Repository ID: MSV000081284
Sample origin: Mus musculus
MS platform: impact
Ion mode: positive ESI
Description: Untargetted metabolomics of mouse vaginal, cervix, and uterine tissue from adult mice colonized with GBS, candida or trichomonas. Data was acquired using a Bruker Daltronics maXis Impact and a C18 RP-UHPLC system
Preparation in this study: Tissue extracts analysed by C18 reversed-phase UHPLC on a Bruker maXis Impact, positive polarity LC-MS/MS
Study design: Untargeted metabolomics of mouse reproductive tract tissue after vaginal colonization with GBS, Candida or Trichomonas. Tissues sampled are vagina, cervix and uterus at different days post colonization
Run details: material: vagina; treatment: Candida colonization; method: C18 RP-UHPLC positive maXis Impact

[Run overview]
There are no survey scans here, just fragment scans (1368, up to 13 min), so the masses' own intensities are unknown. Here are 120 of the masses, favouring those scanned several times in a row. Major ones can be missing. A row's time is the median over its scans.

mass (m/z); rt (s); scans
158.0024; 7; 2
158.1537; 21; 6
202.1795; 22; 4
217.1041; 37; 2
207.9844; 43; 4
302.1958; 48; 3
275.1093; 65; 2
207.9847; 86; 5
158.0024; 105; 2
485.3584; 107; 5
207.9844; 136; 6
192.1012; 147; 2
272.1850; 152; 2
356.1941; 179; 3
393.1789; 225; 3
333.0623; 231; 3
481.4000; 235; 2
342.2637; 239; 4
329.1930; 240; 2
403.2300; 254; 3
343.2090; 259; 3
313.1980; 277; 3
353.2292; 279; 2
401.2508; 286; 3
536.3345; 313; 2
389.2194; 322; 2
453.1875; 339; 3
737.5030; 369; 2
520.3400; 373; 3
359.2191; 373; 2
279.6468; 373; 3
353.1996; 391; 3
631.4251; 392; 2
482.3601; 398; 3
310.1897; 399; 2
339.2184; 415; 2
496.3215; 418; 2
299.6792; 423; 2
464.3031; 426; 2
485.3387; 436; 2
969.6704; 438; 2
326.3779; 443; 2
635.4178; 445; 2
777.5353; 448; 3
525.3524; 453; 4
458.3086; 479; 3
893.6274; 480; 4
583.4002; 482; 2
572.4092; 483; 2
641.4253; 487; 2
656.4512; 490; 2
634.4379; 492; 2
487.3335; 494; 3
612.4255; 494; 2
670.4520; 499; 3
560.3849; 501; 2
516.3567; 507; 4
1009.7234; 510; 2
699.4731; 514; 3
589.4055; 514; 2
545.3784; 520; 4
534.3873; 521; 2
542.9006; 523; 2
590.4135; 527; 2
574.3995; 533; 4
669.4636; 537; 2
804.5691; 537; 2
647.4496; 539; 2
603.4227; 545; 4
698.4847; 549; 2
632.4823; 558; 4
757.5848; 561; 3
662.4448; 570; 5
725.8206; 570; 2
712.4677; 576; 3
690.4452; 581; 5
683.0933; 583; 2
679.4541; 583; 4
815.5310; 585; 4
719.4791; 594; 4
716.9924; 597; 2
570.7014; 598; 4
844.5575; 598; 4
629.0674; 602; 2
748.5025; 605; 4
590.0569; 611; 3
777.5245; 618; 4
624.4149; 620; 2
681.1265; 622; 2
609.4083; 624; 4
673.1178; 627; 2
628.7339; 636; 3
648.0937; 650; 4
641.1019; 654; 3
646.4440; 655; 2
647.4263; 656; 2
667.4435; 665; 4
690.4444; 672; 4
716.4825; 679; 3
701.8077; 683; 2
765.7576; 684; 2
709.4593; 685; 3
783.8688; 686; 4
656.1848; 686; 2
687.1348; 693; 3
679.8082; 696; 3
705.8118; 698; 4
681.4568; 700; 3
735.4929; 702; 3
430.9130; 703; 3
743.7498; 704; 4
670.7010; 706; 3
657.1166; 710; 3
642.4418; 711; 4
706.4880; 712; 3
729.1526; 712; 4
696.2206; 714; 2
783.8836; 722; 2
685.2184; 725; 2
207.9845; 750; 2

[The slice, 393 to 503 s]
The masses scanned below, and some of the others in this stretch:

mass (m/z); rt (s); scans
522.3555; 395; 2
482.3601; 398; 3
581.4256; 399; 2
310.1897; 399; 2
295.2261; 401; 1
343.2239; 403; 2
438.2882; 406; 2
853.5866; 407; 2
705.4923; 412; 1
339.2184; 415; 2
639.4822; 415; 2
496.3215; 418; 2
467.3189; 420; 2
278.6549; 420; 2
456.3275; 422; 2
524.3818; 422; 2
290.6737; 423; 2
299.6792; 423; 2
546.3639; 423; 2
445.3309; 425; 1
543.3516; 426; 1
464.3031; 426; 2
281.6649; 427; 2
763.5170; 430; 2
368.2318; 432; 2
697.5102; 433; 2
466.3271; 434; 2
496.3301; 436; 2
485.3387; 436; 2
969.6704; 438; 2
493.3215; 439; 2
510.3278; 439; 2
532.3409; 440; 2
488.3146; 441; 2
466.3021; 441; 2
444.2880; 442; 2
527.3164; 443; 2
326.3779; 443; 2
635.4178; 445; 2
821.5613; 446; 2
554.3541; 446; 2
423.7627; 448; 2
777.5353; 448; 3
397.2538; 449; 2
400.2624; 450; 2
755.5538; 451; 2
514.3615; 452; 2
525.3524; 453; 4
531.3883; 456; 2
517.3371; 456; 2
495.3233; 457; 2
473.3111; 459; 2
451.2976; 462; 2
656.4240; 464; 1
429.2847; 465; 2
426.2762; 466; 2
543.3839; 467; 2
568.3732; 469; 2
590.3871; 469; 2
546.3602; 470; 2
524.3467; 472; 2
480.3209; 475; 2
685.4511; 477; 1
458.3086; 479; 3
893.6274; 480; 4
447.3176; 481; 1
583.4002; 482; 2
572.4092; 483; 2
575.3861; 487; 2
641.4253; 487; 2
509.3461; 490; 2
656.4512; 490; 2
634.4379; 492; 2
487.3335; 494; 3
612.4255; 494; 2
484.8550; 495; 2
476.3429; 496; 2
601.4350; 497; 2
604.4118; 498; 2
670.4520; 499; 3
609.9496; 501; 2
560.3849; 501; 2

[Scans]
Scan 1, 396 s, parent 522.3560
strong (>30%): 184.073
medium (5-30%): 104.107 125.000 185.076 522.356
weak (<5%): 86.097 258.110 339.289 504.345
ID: Lipid: LPC 18:1 (C26H52NO7P, [M+H]+). Double-bond position and branching are not determined.
Peaks: m/z 86.097 C5H12N+; m/z 104.107 C5H14NO+; m/z 125.000 C2H6O4P+; m/z 184.073 C5H15NO4P+; m/z 339.289 C21H39O3+; m/z 504.345 C26H51NO6P+ (loss of H2O); m/z 522.356 precursor

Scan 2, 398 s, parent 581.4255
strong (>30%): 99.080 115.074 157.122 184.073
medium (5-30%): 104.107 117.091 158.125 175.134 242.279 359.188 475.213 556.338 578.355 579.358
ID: Low-mass fragments fit 104.107 C5H14NO+.

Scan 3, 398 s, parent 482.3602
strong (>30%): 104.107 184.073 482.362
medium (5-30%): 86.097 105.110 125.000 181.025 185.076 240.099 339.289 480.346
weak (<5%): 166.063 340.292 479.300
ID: Tentative: LPC O-16:0 (C24H52NO6P, [M+H]+). Branching and the place of the chain on the backbone are not determined.
Peaks: m/z 86.097 C5H12N+; m/z 104.107 C5H14NO+; m/z 125.000 C2H6O4P+; m/z 166.063 C5H13NO3P+; m/z 184.073 C5H15NO4P+; m/z 482.362 precursor

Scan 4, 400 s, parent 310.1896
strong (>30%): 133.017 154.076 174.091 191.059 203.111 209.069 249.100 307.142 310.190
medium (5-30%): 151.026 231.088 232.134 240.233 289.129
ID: Likely calcium adduct ion: CaC12H32NO5+.

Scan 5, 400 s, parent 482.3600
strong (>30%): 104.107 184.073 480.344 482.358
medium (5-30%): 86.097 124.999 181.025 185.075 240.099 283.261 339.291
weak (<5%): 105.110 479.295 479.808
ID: [M+H]+ of C24H52NO6P. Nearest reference: LPC O-16:0; the fit is partial. Class: ether lysophosphatidylcholine.
Peaks: m/z 86.097 C5H12N+; m/z 104.107 C5H14NO+; m/z 124.999 C2H6O4P+; m/z 184.073 C5H15NO4P+; m/z 482.358 precursor

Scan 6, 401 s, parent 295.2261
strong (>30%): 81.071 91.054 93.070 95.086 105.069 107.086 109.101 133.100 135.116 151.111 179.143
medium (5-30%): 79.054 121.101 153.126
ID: C18H31O3+; most likely C18H30O3 as [M+H]+. No structure assigned.
Peaks: m/z 79.054 C6H7+; m/z 81.071 C6H9+; m/z 91.054 C7H7+; m/z 93.070 C7H9+; m/z 95.086 C7H11+; m/z 105.069 C8H9+; m/z 107.086 C8H11+; m/z 109.101 C8H13+; m/z 121.101 C9H13+; m/z 133.100 C10H13+; m/z 135.116 C10H15+; m/z 151.111 C10H15O+; m/z 153.126 C10H17O+; m/z 179.143 C12H19O+

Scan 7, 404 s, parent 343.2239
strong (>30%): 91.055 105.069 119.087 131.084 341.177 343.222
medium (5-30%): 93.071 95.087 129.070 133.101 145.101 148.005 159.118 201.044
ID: Composition C20H32NaO3+; not identified further.

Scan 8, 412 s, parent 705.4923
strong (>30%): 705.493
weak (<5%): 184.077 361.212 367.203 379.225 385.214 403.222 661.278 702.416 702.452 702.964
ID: A weak lead: SM 35:7;O2, C40H69N2O6P, [M+H]+.

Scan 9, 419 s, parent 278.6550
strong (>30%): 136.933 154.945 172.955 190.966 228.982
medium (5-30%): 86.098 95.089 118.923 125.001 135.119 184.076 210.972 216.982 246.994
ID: Likely inorganic or metal-containing ion.

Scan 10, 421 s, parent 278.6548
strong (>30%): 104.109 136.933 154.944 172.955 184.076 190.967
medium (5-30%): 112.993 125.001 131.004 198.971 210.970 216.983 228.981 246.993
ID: Likely inorganic or metal-containing ion.

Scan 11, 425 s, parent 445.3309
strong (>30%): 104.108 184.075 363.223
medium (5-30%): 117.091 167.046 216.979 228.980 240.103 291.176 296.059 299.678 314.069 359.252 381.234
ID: Low-mass fragments fit 104.108 C5H14NO+. Commonly read as 104.108 (choline), though other structures fit.

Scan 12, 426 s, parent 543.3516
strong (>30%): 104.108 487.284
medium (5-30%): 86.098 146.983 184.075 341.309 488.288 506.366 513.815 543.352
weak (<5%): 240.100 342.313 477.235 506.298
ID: Low-mass fragments fit 104.108 C5H14NO+, 86.098 C5H12N+. Commonly read as 104.108 (choline), though other structures fit.

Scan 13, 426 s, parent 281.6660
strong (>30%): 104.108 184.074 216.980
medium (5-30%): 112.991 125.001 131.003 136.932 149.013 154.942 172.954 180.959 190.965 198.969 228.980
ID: No confident match or formula.

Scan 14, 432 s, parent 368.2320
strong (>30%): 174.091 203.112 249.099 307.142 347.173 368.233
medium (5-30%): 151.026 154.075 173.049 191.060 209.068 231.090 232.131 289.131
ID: Likely calcium adduct ion: CaC15H38NO6+.

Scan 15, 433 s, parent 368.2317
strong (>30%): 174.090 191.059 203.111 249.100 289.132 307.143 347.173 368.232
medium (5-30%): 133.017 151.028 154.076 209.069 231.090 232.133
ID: Likely calcium adduct ion: CaC15H38NO6+.

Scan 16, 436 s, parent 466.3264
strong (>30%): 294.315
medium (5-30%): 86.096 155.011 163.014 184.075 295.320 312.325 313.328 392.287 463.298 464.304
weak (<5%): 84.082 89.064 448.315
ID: Likely the lipid LPE O-18:1 (C23H48NO6P, [M+H]+). This scan alone may not settle the call.
Peaks: m/z 86.096 C5H12N+; m/z 155.011 C3H8O5P+; m/z 163.014 C5H8O4P+; m/z 294.315 C20H40N+; m/z 312.325 C20H42NO+

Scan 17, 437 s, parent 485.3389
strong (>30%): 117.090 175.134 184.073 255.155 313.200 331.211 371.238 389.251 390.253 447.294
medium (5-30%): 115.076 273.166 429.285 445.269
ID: Low-mass fragments fit 115.076 C6H11O2+.

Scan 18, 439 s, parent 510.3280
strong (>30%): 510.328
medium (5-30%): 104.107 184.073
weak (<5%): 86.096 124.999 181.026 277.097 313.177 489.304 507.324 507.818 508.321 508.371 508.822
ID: Low-mass fragments fit 104.107 C5H14NO+, 86.096 C5H12N+. Commonly read as 104.107 (choline), though other structures fit.

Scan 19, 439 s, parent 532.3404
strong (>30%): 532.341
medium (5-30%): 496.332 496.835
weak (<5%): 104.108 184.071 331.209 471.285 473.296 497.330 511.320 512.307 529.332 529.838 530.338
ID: Ion formula probably C25H52NNaO7P+. This scan alone may not settle the call.

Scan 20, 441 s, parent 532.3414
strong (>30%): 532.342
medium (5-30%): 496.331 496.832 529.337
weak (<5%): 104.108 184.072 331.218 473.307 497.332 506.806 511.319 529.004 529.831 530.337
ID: Ion formula probably C25H52NNaO7P+. This scan alone may not settle the call.

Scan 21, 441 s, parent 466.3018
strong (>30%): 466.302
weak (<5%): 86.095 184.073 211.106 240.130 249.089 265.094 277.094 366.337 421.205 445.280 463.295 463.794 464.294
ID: Low-mass fragments fit 86.095 C5H12N+.

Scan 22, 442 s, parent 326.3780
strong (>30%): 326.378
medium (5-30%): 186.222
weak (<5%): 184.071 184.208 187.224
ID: [M]+ of C22H48N: Didecyl-dimethylammonium, CCCCCCCCCC[N+](C)(C)CCCCCCCCCC, or an isomer much like it. Likely class: Organonitrogen compounds.
Peaks: m/z 186.222 C12H28N+; m/z 326.378 precursor

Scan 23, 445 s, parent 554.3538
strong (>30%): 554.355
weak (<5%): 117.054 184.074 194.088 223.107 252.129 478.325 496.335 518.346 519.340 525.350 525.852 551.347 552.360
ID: Low-mass fragments fit 117.054 C5H9O3+.

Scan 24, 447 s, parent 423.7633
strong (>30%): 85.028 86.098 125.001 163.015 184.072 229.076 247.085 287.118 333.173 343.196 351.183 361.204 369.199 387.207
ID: Low-mass fragments fit 85.028 C4H5O2+.

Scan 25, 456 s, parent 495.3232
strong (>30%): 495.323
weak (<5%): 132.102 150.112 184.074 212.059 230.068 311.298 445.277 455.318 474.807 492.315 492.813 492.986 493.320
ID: Low-mass fragments fit 150.112 C6H16NO3+.

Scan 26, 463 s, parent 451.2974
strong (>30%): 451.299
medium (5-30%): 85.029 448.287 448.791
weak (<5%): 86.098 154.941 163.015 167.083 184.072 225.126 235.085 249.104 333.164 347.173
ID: Low-mass fragments fit 85.029 C4H5O2+.

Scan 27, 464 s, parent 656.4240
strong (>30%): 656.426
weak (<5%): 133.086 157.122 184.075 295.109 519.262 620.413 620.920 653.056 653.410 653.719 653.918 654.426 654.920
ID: Formula only (level 4): ion C35H63NO8P+; adduct uncertain.
Peaks: m/z 157.122 C9H17O2+; m/z 184.075 C12H10NO+; m/z 656.426 precursor

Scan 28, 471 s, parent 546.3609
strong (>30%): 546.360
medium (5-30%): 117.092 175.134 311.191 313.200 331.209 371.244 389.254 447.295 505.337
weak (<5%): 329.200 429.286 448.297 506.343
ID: Low-mass fragments fit 117.092 C6H13O2+.

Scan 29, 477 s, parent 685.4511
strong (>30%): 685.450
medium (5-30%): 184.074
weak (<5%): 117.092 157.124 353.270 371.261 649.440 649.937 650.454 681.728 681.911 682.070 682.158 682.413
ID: Low-mass fragments fit 117.092 C6H13O2+.

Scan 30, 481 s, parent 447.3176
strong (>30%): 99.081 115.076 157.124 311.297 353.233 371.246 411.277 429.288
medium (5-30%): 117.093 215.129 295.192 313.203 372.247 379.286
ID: Low-mass fragments fit 115.076 C6H11O2+, 99.081 C6H11O+.

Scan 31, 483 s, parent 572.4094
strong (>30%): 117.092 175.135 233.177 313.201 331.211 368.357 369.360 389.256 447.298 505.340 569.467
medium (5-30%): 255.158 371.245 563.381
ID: Unknown.

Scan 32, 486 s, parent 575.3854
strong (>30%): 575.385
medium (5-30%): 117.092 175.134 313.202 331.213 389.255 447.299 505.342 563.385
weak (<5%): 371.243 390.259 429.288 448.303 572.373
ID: Low-mass fragments fit 117.092 C6H13O2+.

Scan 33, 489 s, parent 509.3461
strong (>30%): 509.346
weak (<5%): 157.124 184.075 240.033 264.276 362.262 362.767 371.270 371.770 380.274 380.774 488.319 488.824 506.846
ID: Not annotated.

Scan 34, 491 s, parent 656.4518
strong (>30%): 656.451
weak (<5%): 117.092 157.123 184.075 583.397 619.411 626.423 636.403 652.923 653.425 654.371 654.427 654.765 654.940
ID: Low-mass fragments fit 157.123 C9H17O2+, 117.092 C6H13O2+.

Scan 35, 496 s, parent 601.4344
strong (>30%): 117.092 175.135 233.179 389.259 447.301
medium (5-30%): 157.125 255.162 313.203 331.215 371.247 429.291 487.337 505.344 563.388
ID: Not annotated.

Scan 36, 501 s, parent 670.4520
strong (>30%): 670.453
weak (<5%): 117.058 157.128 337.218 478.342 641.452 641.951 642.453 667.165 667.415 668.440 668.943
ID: Candidate ion formulas, none certain: C36H64NO10+, score 0.18.

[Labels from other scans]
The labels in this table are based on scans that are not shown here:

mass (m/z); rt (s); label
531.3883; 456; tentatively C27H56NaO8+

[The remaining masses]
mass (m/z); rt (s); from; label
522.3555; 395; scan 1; LPC 18:1, C26H52NO7P [M+H]+
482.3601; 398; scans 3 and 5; tentatively LPC O-16:0 or an isomer, C24H52NO6P [M+H]+
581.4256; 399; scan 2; unknown
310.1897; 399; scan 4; probably a calcium adduct ion
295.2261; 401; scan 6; probably C18H30O3 [M+H]+
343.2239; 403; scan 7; probably C20H32NaO3+
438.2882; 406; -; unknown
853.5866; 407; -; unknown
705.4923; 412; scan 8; tentatively SM 35:7;O2, C40H69N2O6P [M+H]+
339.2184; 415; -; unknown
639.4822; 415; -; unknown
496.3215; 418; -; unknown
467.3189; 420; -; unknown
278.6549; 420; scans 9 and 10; probably an inorganic or metal-containing ion
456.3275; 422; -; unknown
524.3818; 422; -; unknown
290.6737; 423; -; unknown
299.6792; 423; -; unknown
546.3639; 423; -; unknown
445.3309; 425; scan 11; unknown
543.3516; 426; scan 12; unknown
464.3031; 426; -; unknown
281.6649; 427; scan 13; unknown
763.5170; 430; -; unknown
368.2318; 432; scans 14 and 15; probably a calcium adduct ion
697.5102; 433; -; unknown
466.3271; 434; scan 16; likely LPE O-18:1, C23H48NO6P [M+H]+
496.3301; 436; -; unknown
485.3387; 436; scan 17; unknown
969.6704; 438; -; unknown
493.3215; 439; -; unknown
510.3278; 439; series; probably an ethoxylated polymer, one of a series 44.026 Da apart in neutral mass
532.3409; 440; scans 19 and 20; tentatively C25H52NNaO7P+, in a PEG-type series, so probably a contaminant
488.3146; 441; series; probably an ethoxylated polymer, one of a series 44.026 Da apart in neutral mass
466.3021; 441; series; probably an ethoxylated polymer, one of a series 44.026 Da apart in neutral mass
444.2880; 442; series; probably an ethoxylated polymer, one of a series 44.026 Da apart in neutral mass
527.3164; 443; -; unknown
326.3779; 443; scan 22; Didecyl-dimethylammonium or an isomer, C22H48N [M]+, usually a lab contaminant
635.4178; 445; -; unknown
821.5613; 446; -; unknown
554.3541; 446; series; probably an ethoxylated polymer, one of a series 44.026 Da apart in neutral mass
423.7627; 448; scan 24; unknown
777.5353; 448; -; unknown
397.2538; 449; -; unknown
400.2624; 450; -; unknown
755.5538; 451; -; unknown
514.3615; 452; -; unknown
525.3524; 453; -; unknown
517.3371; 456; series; probably an ethoxylated polymer, one of a series 44.026 Da apart in neutral mass
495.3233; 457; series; probably an ethoxylated polymer, one of a series 44.026 Da apart in neutral mass
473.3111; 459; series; probably an ethoxylated polymer, one of a series 44.026 Da apart in neutral mass
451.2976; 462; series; probably an ethoxylated polymer, one of a series 44.026 Da apart in neutral mass
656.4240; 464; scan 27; C35H63NO8P+, in a PEG-type series, so probably a contaminant
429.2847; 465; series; probably an ethoxylated polymer, one of a series 44.026 Da apart in neutral mass
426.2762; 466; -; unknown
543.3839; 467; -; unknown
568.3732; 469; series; probably an ethoxylated polymer, one of a series 44.026 Da apart in neutral mass
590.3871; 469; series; probably an ethoxylated polymer, one of a series 44.026 Da apart in neutral mass
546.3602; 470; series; probably an ethoxylated polymer, one of a series 44.026 Da apart in neutral mass
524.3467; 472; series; probably an ethoxylated polymer, one of a series 44.026 Da apart in neutral mass
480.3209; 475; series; probably an ethoxylated polymer, one of a series 44.026 Da apart in neutral mass
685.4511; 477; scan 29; unknown
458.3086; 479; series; probably an ethoxylated polymer, one of a series 44.026 Da apart in neutral mass
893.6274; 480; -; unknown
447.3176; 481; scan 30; unknown
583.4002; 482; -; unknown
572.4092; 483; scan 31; unknown
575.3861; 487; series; probably an ethoxylated polymer, one of a series 44.026 Da apart in neutral mass
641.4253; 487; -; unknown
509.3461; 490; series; probably an ethoxylated polymer, one of a series 44.026 Da apart in neutral mass
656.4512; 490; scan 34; unknown
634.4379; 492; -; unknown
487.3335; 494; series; probably an ethoxylated polymer, one of a series 44.026 Da apart in neutral mass
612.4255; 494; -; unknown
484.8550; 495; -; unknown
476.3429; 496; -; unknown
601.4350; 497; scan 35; unknown
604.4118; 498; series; probably an ethoxylated polymer, one of a series 44.026 Da apart in neutral mass
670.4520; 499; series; probably an ethoxylated polymer, one of a series 44.026 Da apart in neutral mass
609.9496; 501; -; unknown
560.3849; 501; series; probably an ethoxylated polymer, one of a series 44.026 Da apart in neutral mass